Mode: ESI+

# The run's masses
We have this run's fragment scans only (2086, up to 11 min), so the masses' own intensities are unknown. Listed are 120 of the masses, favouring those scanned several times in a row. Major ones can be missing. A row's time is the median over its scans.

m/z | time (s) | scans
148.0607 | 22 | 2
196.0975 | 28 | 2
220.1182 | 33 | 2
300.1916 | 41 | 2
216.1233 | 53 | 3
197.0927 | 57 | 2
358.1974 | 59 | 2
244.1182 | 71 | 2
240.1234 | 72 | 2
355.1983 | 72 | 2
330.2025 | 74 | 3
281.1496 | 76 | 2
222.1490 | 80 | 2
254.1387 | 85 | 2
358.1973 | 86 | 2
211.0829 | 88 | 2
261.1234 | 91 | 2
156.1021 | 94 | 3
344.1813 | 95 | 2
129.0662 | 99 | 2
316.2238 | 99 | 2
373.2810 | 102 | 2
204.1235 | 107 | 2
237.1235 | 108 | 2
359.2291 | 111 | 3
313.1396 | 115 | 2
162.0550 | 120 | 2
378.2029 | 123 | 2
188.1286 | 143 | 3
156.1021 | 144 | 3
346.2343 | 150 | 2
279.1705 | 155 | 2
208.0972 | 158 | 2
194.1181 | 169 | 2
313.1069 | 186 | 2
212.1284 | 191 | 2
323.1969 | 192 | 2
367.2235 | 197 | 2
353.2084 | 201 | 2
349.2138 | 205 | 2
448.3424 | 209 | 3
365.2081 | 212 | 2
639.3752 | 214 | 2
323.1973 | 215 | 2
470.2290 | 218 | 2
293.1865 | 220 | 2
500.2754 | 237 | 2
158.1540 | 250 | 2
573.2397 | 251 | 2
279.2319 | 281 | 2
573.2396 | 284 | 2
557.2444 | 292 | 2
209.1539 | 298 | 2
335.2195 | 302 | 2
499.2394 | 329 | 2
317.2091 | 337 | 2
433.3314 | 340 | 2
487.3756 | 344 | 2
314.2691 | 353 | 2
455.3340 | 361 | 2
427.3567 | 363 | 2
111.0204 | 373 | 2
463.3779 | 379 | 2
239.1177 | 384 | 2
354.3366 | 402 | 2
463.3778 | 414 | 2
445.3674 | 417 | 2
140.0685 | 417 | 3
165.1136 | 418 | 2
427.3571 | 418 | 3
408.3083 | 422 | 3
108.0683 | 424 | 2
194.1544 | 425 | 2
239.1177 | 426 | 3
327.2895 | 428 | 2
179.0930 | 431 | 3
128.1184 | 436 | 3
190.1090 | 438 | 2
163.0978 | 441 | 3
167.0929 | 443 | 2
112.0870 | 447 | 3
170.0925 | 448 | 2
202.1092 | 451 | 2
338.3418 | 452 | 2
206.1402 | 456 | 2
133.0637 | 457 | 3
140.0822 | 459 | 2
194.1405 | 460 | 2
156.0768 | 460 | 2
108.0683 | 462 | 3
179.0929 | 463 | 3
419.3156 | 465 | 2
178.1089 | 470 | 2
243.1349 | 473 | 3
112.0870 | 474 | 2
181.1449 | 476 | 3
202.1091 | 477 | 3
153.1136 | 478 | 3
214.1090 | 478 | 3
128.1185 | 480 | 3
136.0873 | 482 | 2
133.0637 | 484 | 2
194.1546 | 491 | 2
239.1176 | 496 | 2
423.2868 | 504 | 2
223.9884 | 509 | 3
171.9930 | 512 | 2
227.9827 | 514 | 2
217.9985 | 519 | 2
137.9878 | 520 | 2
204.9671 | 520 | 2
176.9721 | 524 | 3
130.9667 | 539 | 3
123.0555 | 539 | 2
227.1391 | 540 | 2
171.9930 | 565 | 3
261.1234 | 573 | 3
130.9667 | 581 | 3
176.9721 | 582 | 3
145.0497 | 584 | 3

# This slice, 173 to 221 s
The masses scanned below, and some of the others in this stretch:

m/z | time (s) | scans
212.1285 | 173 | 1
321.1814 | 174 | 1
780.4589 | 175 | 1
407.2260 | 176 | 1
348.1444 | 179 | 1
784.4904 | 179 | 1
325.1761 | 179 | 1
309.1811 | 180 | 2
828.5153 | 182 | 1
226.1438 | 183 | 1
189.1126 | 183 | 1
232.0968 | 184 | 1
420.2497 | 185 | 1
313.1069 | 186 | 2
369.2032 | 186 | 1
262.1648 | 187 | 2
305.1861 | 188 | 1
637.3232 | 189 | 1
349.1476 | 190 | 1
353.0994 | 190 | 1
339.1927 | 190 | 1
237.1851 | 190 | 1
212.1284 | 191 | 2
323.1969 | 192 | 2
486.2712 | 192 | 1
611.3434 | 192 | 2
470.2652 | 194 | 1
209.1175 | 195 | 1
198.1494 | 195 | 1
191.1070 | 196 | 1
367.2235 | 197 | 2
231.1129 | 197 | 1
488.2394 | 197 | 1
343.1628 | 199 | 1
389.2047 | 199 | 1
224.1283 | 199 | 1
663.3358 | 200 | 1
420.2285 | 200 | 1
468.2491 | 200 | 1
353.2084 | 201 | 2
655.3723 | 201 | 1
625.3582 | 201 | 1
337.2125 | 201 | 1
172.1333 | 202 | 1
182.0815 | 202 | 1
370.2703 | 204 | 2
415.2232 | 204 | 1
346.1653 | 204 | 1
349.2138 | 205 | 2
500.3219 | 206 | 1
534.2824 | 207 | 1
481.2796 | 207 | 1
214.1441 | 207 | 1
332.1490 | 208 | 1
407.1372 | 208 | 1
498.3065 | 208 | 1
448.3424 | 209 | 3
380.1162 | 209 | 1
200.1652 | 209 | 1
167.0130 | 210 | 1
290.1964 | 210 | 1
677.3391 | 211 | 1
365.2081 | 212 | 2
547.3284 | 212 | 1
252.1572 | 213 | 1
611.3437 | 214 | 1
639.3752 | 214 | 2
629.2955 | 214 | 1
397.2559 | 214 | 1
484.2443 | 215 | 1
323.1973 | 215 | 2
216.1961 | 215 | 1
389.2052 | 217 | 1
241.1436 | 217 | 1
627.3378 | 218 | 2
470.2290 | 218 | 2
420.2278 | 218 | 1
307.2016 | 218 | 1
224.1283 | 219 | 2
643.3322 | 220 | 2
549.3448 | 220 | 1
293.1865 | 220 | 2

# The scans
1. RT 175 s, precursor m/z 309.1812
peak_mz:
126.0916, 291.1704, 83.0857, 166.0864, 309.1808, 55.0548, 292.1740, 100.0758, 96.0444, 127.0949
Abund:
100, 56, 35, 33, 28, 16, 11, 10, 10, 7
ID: Composition C16H25N2O4+; not identified further. This scan alone may not settle the call. (p = 0.93).
Assigned peaks:
  55.0548 C4H7+
  83.0857 C6H11+
  96.0444 C5H6NO+
  100.0758 C5H10NO+
  126.0916 C7H12NO+
  166.0864 C9H12NO2+
  291.1704 C16H23N2O3+ (loss of H2O)
  309.1808 C16H25N2O4+ precursor

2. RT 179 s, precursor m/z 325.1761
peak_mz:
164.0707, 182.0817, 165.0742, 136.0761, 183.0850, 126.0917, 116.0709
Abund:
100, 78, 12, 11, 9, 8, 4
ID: Ion formula probably C16H25N2O5+. This spectrum alone may not be enough to confirm it. (p = 0.72).
Assigned peaks:
  116.0709 C5H10NO2+
  126.0917 C7H12NO+
  136.0761 C8H10NO+
  164.0707 C9H10NO2+
  182.0817 C9H12NO3+

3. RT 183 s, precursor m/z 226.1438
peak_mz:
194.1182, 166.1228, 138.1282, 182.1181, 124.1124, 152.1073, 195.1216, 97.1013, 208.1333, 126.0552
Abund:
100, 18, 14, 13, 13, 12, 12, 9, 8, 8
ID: C12H20NO3+; most likely C12H19NO3 as [M+H]+. No structure assigned. (p = 0.91).
Assigned peaks:
  97.1013 C7H13+
  124.1124 C8H14N+
  126.0552 C6H8NO2+
  138.1282 C9H16N+ (loss of C3H4O3)
  152.1073 C9H14NO+ (loss of C3H6O2)
  166.1228 C10H16NO+ (loss of C2H4O2)
  182.1181 C10H16NO2+ (loss of C2H4O)
  194.1182 C11H16NO2+ (loss of CH4O)
  208.1333 C12H18NO2+ (loss of H2O)

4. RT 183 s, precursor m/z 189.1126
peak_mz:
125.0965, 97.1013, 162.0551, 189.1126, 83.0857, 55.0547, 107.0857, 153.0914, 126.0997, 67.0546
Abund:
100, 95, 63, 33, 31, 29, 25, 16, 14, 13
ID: C9H17O4+; most likely C9H16O4 as [M+H]+. No structure assigned. (p = 0.94). Class: Fatty Acyls.
Ranked candidates for C9H16O4 [M+H]+:
  Azelaic acid, O=C(O)CCCCCCCC(=O)O, p=49%
  3-ethylheptanedioic acid, CCC(CCCC(=O)O)CC(=O)O, p=3%
  3,4-dimethylheptanedioic acid, CC(CCC(=O)O)C(C)CC(=O)O, p=3%
  other, p=45%
Assigned peaks:
  55.0547 C4H7+
  67.0546 C5H7+
  83.0857 C6H11+
  97.1013 C7H13+ (loss of C2H4O4)
  107.0857 C8H11+
  125.0965 C8H13O+ (loss of CH2O2 + H2O)
  153.0914 C9H13O2+ (loss of 2 H2O)
  189.1126 C9H17O4+ precursor

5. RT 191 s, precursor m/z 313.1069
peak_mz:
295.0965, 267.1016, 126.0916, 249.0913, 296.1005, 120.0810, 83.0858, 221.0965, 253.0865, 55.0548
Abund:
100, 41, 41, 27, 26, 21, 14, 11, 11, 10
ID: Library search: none. Ranked ion formulas (unconfirmed): C10H21N2O7S+, score 0.09. Precursor loses H2O to 295.0965, CH2O2 to 267.1016, C2H4O2 to 253.0865, CH2O2 + H2O to 249.0913. Fragments with one fitting formula: 126.0916 C7H12NO+, 120.0810 C8H10N+, 83.0858 C6H11+, 55.0548 C4H7+. Commonly read as 120.0810 (phenylalanine immonium), though other structures fit.

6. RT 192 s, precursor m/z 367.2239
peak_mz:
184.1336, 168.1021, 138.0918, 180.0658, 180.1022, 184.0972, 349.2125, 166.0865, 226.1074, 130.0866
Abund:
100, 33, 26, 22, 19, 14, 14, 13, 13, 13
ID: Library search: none. Ranked ion formulas (unconfirmed): C19H31N2O5+, score 0.67. The first would be C19H30N2O5 as [M+H]+. Under C19H31N2O5+: fragments: 349.2125 C19H29N2O4+, 226.1074 C11H16NO4+, 184.1336 C10H18NO2+, 184.0972 C9H14NO3+, 180.1022 C10H14NO2+, 180.0658 C9H10NO3+, 168.1021 C9H14NO2+, 166.0865 C9H12NO2+, 138.0918 C8H12NO+, 130.0866 C6H12NO2+.

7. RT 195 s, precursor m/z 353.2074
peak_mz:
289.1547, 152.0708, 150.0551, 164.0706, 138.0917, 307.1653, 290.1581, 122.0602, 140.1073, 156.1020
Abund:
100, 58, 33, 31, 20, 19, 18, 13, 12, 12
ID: Ion formula probably C18H29N2O5+. (p = 0.56).
Assigned peaks:
  122.0602 C7H8NO+
  138.0917 C8H12NO+
  140.1073 C8H14NO+
  150.0551 C8H8NO2+
  152.0708 C8H10NO2+
  156.1020 C8H14NO2+
  164.0706 C9H10NO2+
  289.1547 C16H21N2O3+
  307.1653 C16H23N2O4+ (loss of C2H6O)

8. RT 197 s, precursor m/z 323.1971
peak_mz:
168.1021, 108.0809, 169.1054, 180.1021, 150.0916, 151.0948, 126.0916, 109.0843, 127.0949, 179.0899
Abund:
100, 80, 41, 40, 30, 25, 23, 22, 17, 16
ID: Ion formula probably C17H27N2O4+. This scan alone may not settle the call. (p = 0.74).
Assigned peaks:
  108.0809 C7H10N+
  126.0916 C7H12NO+
  150.0916 C9H12NO+
  168.1021 C9H14NO2+
  180.1021 C10H14NO2+

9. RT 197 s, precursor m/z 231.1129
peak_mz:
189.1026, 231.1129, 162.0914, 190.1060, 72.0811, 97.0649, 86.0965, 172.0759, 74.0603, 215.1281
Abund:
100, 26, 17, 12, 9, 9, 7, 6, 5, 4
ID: Composition C13H15N2O2+; not identified further. (p = 1.00).
Ranked candidates for C13H14N2O2 [M+H]+:
  COc1ccc2[nH]c3c(c2c1)CCN3C(C)=O, p=9%
  1-(7-methoxy-2-methyl-1,3-benzodiazepin-3-yl)ethanone, COc1ccc2c(c1)C=CN(C(C)=O)C(C)=N2, p=4%
  other, p=87%
Assigned peaks:
  72.0811 C4H10N+
  74.0603 C3H8NO+
  97.0649 C6H9O+
  162.0914 C10H12NO+ (loss of C3H3NO)
  172.0759 C11H10NO+ (loss of C2H5NO)
  189.1026 C11H13N2O+ (loss of C2H2O)
  231.1129 C13H15N2O2+ precursor

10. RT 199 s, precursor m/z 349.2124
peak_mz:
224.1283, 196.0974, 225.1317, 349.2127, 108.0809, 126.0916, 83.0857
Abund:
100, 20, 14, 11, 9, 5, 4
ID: Ion formula probably C19H29N2O4+. This ion alone may not settle the call. (p = 0.63).
Assigned peaks:
  83.0857 C6H11+
  108.0809 C7H10N+
  126.0916 C7H12NO+
  196.0974 C10H14NO3+
  224.1283 C12H18NO3+
  349.2127 C19H29N2O4+ precursor

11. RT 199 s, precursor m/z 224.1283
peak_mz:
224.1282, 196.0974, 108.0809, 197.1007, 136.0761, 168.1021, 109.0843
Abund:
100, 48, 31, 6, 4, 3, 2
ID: Ion formula probably C12H18NO3+. (p = 0.62).
Assigned peaks:
  108.0809 C7H10N+
  136.0761 C8H10NO+ (loss of C4H8O2)
  168.1021 C9H14NO2+ (loss of C3H4O)
  196.0974 C10H14NO3+ (loss of C2H4)
  224.1282 C12H18NO3+ precursor

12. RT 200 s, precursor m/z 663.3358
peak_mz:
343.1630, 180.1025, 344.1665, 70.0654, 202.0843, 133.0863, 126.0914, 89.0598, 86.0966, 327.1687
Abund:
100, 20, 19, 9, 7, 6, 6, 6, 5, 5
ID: C34H48N4NaO8+; most likely C17H24N2O4 as [2M+Na]+. No structure assigned. This ion alone may not settle the call. (p = 0.80).
Assigned peaks:
  70.0654 C4H8N+
  86.0966 C5H12N+
  126.0914 C7H12NO+
  180.1025 C10H14NO2+
  202.0843 C10H13NNaO2+
  327.1687 C17H24N2NaO3+
  343.1630 C17H24N2NaO4+

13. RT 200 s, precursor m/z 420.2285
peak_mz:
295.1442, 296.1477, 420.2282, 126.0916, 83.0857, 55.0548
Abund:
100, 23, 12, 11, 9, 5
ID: C25H30N3O3+; most likely C25H29N3O3 as [M+H]+. No structure assigned. (p = 0.70).
Assigned peaks:
  55.0548 C4H7+
  83.0857 C6H11+
  126.0916 C7H12NO+
  295.1442 C18H19N2O2+
  420.2282 C25H30N3O3+ precursor

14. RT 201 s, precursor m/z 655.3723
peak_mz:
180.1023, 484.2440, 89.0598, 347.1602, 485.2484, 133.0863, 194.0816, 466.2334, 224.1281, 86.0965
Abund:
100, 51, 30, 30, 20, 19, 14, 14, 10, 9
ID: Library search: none. Formula: undetermined. Fragments with one fitting formula: 133.0863 C6H13O3+, 89.0598 C4H9O2+, 86.0965 C5H12N+. Commonly read as 133.0863 (polyethylene glycol unit), 89.0598 (polyethylene glycol unit), though other structures fit.

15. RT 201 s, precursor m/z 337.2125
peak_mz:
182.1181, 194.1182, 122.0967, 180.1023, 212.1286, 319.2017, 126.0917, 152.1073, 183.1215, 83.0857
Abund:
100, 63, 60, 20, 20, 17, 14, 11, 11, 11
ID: Ion C18H29N2O4+; neutral C18H28N2O4, RDBE 6; structure open.
Assigned peaks:
  83.0857 C6H11+
  122.0967 C8H12N+
  126.0917 C7H12NO+
  152.1073 C9H14NO+
  180.1023 C10H14NO2+
  182.1181 C10H16NO2+
  194.1182 C11H16NO2+
  212.1286 C11H18NO3+
  319.2017 C18H27N2O3+ (loss of H2O)

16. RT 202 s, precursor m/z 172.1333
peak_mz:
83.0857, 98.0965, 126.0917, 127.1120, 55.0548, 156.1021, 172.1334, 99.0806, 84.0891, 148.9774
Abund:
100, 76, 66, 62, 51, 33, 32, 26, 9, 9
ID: C9H18NO2+; most likely C9H17NO2 as [M+H]+. No structure assigned. (p = 0.79).
Assigned peaks:
  55.0548 C4H7+
  83.0857 C6H11+ (loss of C3H7NO2)
  98.0965 C6H12N+ (loss of C3H6O2)
  99.0806 C6H11O+ (loss of C3H7NO)
  126.0917 C7H12NO+ (loss of C2H6O)
  127.1120 C8H15O+ (loss of CH3NO)
  156.1021 C8H14NO2+ (loss of CH4)
  172.1334 C9H18NO2+ precursor

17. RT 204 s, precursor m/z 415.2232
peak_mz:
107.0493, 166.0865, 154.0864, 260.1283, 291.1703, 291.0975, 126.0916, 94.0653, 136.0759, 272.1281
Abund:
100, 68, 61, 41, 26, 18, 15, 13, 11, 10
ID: C23H31N2O5+; most likely C23H30N2O5 as [M+H]+. No structure assigned. (p = 0.80).
Assigned peaks:
  94.0653 C6H8N+
  107.0493 C7H7O+
  126.0916 C7H12NO+
  136.0759 C8H10NO+
  154.0864 C8H12NO2+
  166.0865 C9H12NO2+
  260.1283 C15H18NO3+
  272.1281 C16H18NO3+
  291.0975 C14H15N2O5+
  291.1703 C16H23N2O3+

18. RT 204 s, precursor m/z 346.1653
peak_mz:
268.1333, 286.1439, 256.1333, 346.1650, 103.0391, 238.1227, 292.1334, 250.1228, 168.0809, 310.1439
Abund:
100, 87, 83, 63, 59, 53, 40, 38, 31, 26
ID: C19H24NO5+; most likely C19H23NO5 as [M+H]+. No structure assigned. (p = 0.92).
Assigned peaks:
  103.0391 C4H7O3+
  168.0809 C12H10N+
  238.1227 C16H16NO+
  250.1228 C17H16NO+
  256.1333 C16H18NO2+ (loss of C3H6O3)
  268.1333 C17H18NO2+ (loss of C2H6O3)
  286.1439 C17H20NO3+ (loss of C2H4O2)
  292.1334 C19H18NO2+ (loss of 3 H2O)
  310.1439 C19H20NO3+ (loss of 2 H2O)
  346.1650 C19H24NO5+ precursor

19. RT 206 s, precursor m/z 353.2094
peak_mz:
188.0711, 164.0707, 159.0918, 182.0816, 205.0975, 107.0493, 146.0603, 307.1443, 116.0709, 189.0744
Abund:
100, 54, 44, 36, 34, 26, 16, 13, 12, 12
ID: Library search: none. Formula: undetermined. Fragments with one fitting formula: 159.0918 C10H11N2+, 116.0709 C5H10NO2+, 107.0493 C7H7O+. Commonly read as 159.0918 (tryptophan immonium), though other structures fit.

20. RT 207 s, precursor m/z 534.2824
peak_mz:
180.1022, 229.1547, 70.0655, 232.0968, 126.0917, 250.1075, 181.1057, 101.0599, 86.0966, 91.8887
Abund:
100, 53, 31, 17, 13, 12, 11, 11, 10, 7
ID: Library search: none. Formula: undetermined. Fragments with one fitting formula: 126.0917 C7H12NO+, 101.0599 C5H9O2+, 86.0966 C5H12N+, 70.0655 C4H8N+. Commonly read as 70.0655 (proline immonium), though other structures fit.

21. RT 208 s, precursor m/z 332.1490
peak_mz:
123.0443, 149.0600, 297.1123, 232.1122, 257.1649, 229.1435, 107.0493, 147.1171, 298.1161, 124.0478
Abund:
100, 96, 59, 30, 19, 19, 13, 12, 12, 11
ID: Composition C18H22NO5+; not identified further. (p = 1.00). Class: Furanoid lignans.
Assigned peaks:
  107.0493 C7H7O+
  123.0443 C7H7O2+
  147.1171 C11H15+
  149.0600 C9H9O2+
  232.1122 C17H14N+
  297.1123 C18H17O4+ (loss of H2O + NH3)

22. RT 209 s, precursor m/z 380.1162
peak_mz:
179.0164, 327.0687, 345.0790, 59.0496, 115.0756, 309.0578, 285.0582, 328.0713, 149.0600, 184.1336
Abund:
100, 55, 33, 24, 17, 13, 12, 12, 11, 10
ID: C18H22NO6S+; most likely C18H18O6S as [M+NH4]+. No structure assigned. (p = 0.93). Class: Thioethers.
Ranked candidates for C18H18O6S [M+NH4]+:
  O=C(O)CCc1ccc(O)c(Sc2cc(CCC(=O)O)ccc2O)c1 (in silico), p=11%
  O=C(O)CCc1ccc(Sc2ccc(CCC(=O)O)cc2O)c(O)c1 (in silico), p=3%
  other, p=86%
Assigned peaks:
  59.0496 C3H7O+
  115.0756 C6H11O2+
  149.0600 C9H9O2+
  179.0164 C9H7O2S+
  184.1336 C10H18NO2+
  285.0582 C16H13O3S+
  309.0578 C18H13O3S+
  327.0687 C18H15O4S+ (loss of 2 H2O + NH3)
  345.0790 C18H17O5S+ (loss of H2O + NH3)

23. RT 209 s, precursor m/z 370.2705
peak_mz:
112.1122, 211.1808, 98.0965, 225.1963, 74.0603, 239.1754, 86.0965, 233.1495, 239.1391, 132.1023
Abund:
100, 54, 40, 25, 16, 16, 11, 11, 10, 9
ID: C19H36N3O4+; most likely C19H35N3O4 as [M+H]+. No structure assigned. (p = 0.72). Class: Carboxylic acids and derivatives.
Assigned peaks:
  74.0603 C3H8NO+
  86.0965 C5H12N+
  98.0965 C6H12N+
  112.1122 C7H14N+
  132.1023 C6H14NO2+
  211.1808 C12H23N2O+
  225.1963 C13H25N2O+
  233.1495 C10H21N2O4+
  239.1391 C12H19N2O3+
  239.1754 C13H23N2O2+

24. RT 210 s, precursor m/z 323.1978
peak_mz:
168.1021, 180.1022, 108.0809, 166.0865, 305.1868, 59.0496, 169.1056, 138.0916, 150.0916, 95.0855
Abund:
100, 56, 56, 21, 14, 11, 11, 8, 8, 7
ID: Ion formula probably C17H27N2O4+. (p = 0.64).
Assigned peaks:
  59.0496 C3H7O+
  95.0855 C7H11+
  108.0809 C7H10N+
  138.0916 C8H12NO+
  150.0916 C9H12NO+
  166.0865 C9H12NO2+
  168.1021 C9H14NO2+
  180.1022 C10H14NO2+
  305.1868 C17H25N2O3+ (loss of H2O)

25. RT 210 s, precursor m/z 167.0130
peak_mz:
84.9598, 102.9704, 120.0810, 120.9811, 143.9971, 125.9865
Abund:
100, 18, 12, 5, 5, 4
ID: Likely calcium adduct ion: CaC5H7N2O2+. (p = 0.86)

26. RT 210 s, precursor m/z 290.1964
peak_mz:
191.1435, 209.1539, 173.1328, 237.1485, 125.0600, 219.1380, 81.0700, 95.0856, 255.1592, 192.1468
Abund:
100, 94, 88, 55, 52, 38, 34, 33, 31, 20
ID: C14H28NO5+; most likely C14H24O5 as [M+NH4]+. No structure assigned. (p = 0.98).
Assigned peaks:
  81.0700 C6H9+
  95.0856 C7H11+
  125.0600 C7H9O2+
  173.1328 C13H17+
  191.1435 C13H19O+
  209.1539 C13H21O2+
  219.1380 C14H19O2+
  237.1485 C14H21O3+ (loss of 2 H2O + NH3)
  255.1592 C14H23O4+ (loss of H2O + NH3)

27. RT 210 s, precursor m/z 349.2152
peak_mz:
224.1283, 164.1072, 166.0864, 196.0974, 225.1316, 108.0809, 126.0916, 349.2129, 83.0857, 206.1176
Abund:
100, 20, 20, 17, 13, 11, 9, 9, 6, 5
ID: Ion formula probably C19H29N2O4+. (p = 0.59).
Assigned peaks:
  83.0857 C6H11+
  108.0809 C7H10N+
  126.0916 C7H12NO+
  164.1072 C10H14NO+
  166.0864 C9H12NO2+
  196.0974 C10H14NO3+
  206.1176 C12H16NO2+
  224.1283 C12H18NO3+
  349.2129 C19H29N2O4+ precursor

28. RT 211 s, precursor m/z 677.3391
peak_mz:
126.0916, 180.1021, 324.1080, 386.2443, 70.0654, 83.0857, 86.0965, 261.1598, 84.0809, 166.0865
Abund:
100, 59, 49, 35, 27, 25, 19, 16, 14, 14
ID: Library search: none. Ranked ion formulas (unconfirmed): C33H49N4O11+, score 0.10. Fragments with one fitting formula: 166.0865 C9H12NO2+, 126.0916 C7H12NO+, 86.0965 C5H12N+, 84.0809 C5H10N+, 83.0857 C6H11+, 70.0654 C4H8N+. Commonly read as 86.0965 (leucine or isoleucine immonium), 70.0654 (proline immonium), though other structures fit.

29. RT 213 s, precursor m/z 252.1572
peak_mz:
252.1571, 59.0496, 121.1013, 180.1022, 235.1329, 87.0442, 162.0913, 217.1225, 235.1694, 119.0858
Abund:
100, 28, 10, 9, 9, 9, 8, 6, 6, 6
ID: C12H23NNaO3+; most likely C12H23NO3 as [M+Na]+. No structure assigned. (p = 0.92). Class: Fatty Acyls. This ion alone may not settle the call.
Assigned peaks:
  59.0496 C3H7O+
  87.0442 C4H7O2+
  119.0858 C9H11+
  121.1013 C9H13+
  252.1571 C12H23NNaO3+ precursor

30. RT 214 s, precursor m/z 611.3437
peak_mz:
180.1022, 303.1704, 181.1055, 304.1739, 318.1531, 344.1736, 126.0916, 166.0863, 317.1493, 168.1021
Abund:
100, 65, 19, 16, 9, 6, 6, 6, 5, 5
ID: C33H47N4O7+; most likely C33H46N4O7 as [M+H]+. No structure assigned. (p = 0.78). Class: Tetrapyrroles and derivatives. This scan alone may not settle the call.
Assigned peaks:
  126.0916 C7H12NO+
  166.0863 C9H12NO2+
  168.1021 C9H14NO2+
  180.1022 C10H14NO2+
  303.1704 C17H23N2O3+
  317.1493 C17H21N2O4+

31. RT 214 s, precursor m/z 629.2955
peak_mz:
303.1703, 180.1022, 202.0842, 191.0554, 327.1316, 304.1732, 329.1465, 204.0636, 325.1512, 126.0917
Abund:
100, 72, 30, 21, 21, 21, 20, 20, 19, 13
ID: C33H42N4NaO7+; most likely C33H42N4O7 as [M+Na]+. No structure assigned. (p = 0.94). Class: Tetrapyrroles and derivatives.
Assigned peaks:
  126.0917 C7H12NO+
  180.1022 C10H14NO2+
  191.0554 C7H11O6+
  202.0842 C10H13NNaO2+
  204.0636 C9H11NNaO3+
  303.1703 C17H23N2O3+
  325.1512 C14H21N4O5+
  327.1316 C16H20N2NaO4+
  329.1465 C13H21N4O6+

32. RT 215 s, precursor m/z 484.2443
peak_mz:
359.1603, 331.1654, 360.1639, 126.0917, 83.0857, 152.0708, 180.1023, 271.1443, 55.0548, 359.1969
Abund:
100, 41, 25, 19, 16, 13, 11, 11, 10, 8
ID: Composition C26H34N3O6+; not identified further. (p = 0.98). Class: Tetrapyrroles and derivatives.
Assigned peaks:
  55.0548 C4H7+
  83.0857 C6H11+
  126.0917 C7H12NO+
  152.0708 C8H10NO2+
  180.1023 C10H14NO2+
  271.1443 C16H19N2O2+
  331.1654 C18H23N2O4+
  359.1603 C19H23N2O5+
  359.1969 C20H27N2O4+

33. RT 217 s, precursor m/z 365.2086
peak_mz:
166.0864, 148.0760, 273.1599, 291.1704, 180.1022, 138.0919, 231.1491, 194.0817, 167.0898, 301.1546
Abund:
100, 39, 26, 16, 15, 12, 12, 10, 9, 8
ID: Ion formula probably C19H29N2O5+. (p = 0.75).
Assigned peaks:
  138.0919 C8H12NO+
  148.0760 C9H10NO+
  166.0864 C9H12NO2+
  180.1022 C10H14NO2+
  194.0817 C10H12NO3+
  231.1491 C14H19N2O+
  273.1599 C16H21N2O2+ (loss of C3H8O3)
  291.1704 C16H23N2O3+ (loss of C3H6O2)
  301.1546 C17H21N2O3+

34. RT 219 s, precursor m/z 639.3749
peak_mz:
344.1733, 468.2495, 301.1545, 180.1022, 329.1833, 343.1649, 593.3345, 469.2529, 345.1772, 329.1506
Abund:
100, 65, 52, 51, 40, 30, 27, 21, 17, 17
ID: Ion formula probably C35H51N4O7+. This scan alone may not settle the call. (p = 0.75).
Assigned peaks:
  180.1022 C10H14NO2+
  301.1545 C17H21N2O3+
  329.1506 C18H21N2O4+
  329.1833 C14H25N4O5+
  343.1649 C19H23N2O4+
  344.1733 C19H24N2O4+•
  468.2495 C26H34N3O5+
  593.3345 C33H45N4O6+ (loss of C2H6O)

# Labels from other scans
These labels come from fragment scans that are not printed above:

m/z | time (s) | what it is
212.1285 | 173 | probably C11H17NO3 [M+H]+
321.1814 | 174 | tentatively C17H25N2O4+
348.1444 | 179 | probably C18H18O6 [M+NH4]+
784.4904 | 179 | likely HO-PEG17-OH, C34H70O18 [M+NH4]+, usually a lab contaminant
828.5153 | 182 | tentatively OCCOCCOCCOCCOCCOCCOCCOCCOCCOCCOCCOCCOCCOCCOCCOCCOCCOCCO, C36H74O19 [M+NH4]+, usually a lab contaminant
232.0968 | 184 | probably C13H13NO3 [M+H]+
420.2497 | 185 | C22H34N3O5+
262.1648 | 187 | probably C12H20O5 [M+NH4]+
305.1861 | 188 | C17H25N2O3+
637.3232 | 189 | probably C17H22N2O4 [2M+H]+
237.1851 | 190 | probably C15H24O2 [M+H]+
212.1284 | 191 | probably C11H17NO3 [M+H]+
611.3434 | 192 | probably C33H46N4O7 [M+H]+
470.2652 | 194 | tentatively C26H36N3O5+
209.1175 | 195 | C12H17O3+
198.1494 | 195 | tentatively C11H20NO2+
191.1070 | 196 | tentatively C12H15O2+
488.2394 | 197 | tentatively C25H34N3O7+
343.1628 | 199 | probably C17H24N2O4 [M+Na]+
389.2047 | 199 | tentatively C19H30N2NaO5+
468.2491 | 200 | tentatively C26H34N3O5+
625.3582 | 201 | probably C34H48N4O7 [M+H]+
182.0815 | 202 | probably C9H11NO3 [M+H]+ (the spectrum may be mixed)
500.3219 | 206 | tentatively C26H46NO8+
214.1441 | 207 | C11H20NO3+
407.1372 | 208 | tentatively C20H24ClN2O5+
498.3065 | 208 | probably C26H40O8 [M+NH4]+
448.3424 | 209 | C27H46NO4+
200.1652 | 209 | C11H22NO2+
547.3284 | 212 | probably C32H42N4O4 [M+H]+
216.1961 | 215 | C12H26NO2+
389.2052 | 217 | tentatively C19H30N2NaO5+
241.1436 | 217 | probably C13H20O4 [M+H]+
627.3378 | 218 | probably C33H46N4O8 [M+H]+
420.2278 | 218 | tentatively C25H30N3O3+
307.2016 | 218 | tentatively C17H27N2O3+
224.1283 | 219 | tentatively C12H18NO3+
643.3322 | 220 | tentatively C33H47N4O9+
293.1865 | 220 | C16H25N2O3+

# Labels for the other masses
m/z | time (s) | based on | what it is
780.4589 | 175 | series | likely a PEG-type polymer or detergent, in a series with steps of C2H4O
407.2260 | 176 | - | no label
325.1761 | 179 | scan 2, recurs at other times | tentatively C16H25N2O5+ (perhaps background, or a peak's tail)
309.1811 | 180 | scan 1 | probably C16H25N2O4+
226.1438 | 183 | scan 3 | probably C12H19NO3 [M+H]+
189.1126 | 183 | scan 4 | probably C9H16O4 [M+H]+
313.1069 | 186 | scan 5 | no label
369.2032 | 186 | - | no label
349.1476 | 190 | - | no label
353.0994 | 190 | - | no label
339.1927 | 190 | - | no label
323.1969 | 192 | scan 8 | tentatively C17H27N2O4+
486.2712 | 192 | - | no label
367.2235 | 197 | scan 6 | no label
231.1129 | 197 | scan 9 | C13H15N2O2+
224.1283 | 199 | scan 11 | tentatively C12H18NO3+
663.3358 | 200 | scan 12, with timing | probably [2M+Na]+ of the molecule that gives 343.1628 (C17H24N2O4)
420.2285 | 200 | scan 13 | probably C25H29N3O3 [M+H]+
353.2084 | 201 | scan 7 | tentatively C18H29N2O5+
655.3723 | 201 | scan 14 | no label
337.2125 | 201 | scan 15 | C18H29N2O4+
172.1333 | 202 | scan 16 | probably C9H17NO2 [M+H]+
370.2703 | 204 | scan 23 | probably C19H35N3O4 [M+H]+
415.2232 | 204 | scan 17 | probably C23H30N2O5 [M+H]+
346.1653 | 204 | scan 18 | probably C19H23NO5 [M+H]+
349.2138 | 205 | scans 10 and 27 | tentatively C19H29N2O4+
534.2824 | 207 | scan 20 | no label
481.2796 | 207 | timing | probably [M+H]+ of the molecule that gives 498.3065 (C26H40O8)
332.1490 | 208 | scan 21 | C18H22NO5+
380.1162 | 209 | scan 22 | probably C18H18O6S [M+NH4]+
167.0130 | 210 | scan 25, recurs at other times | probably a calcium adduct ion (perhaps background, or a peak's tail)
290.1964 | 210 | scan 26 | probably C14H24O5 [M+NH4]+
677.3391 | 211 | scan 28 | no label
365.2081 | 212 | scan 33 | tentatively C19H29N2O5+
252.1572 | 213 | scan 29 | probably C12H23NO3 [M+Na]+
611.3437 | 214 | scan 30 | probably C33H46N4O7 [M+H]+
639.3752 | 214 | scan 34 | tentatively C35H51N4O7+
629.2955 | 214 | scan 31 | probably C33H42N4O7 [M+Na]+
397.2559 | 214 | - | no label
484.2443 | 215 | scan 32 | C26H34N3O6+
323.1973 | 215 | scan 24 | tentatively C17H27N2O4+
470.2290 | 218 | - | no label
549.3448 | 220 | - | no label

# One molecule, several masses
- At 199 s, 2 masses probably come from one molecule, C17H24N2O4: 343.1628 [M+Na]+ and 663.3358 [2M+Na]+.
- At 208 s, 2 masses probably come from one molecule, C26H40O8: 498.3065 [M+NH4]+ and 481.2796 [M+H]+.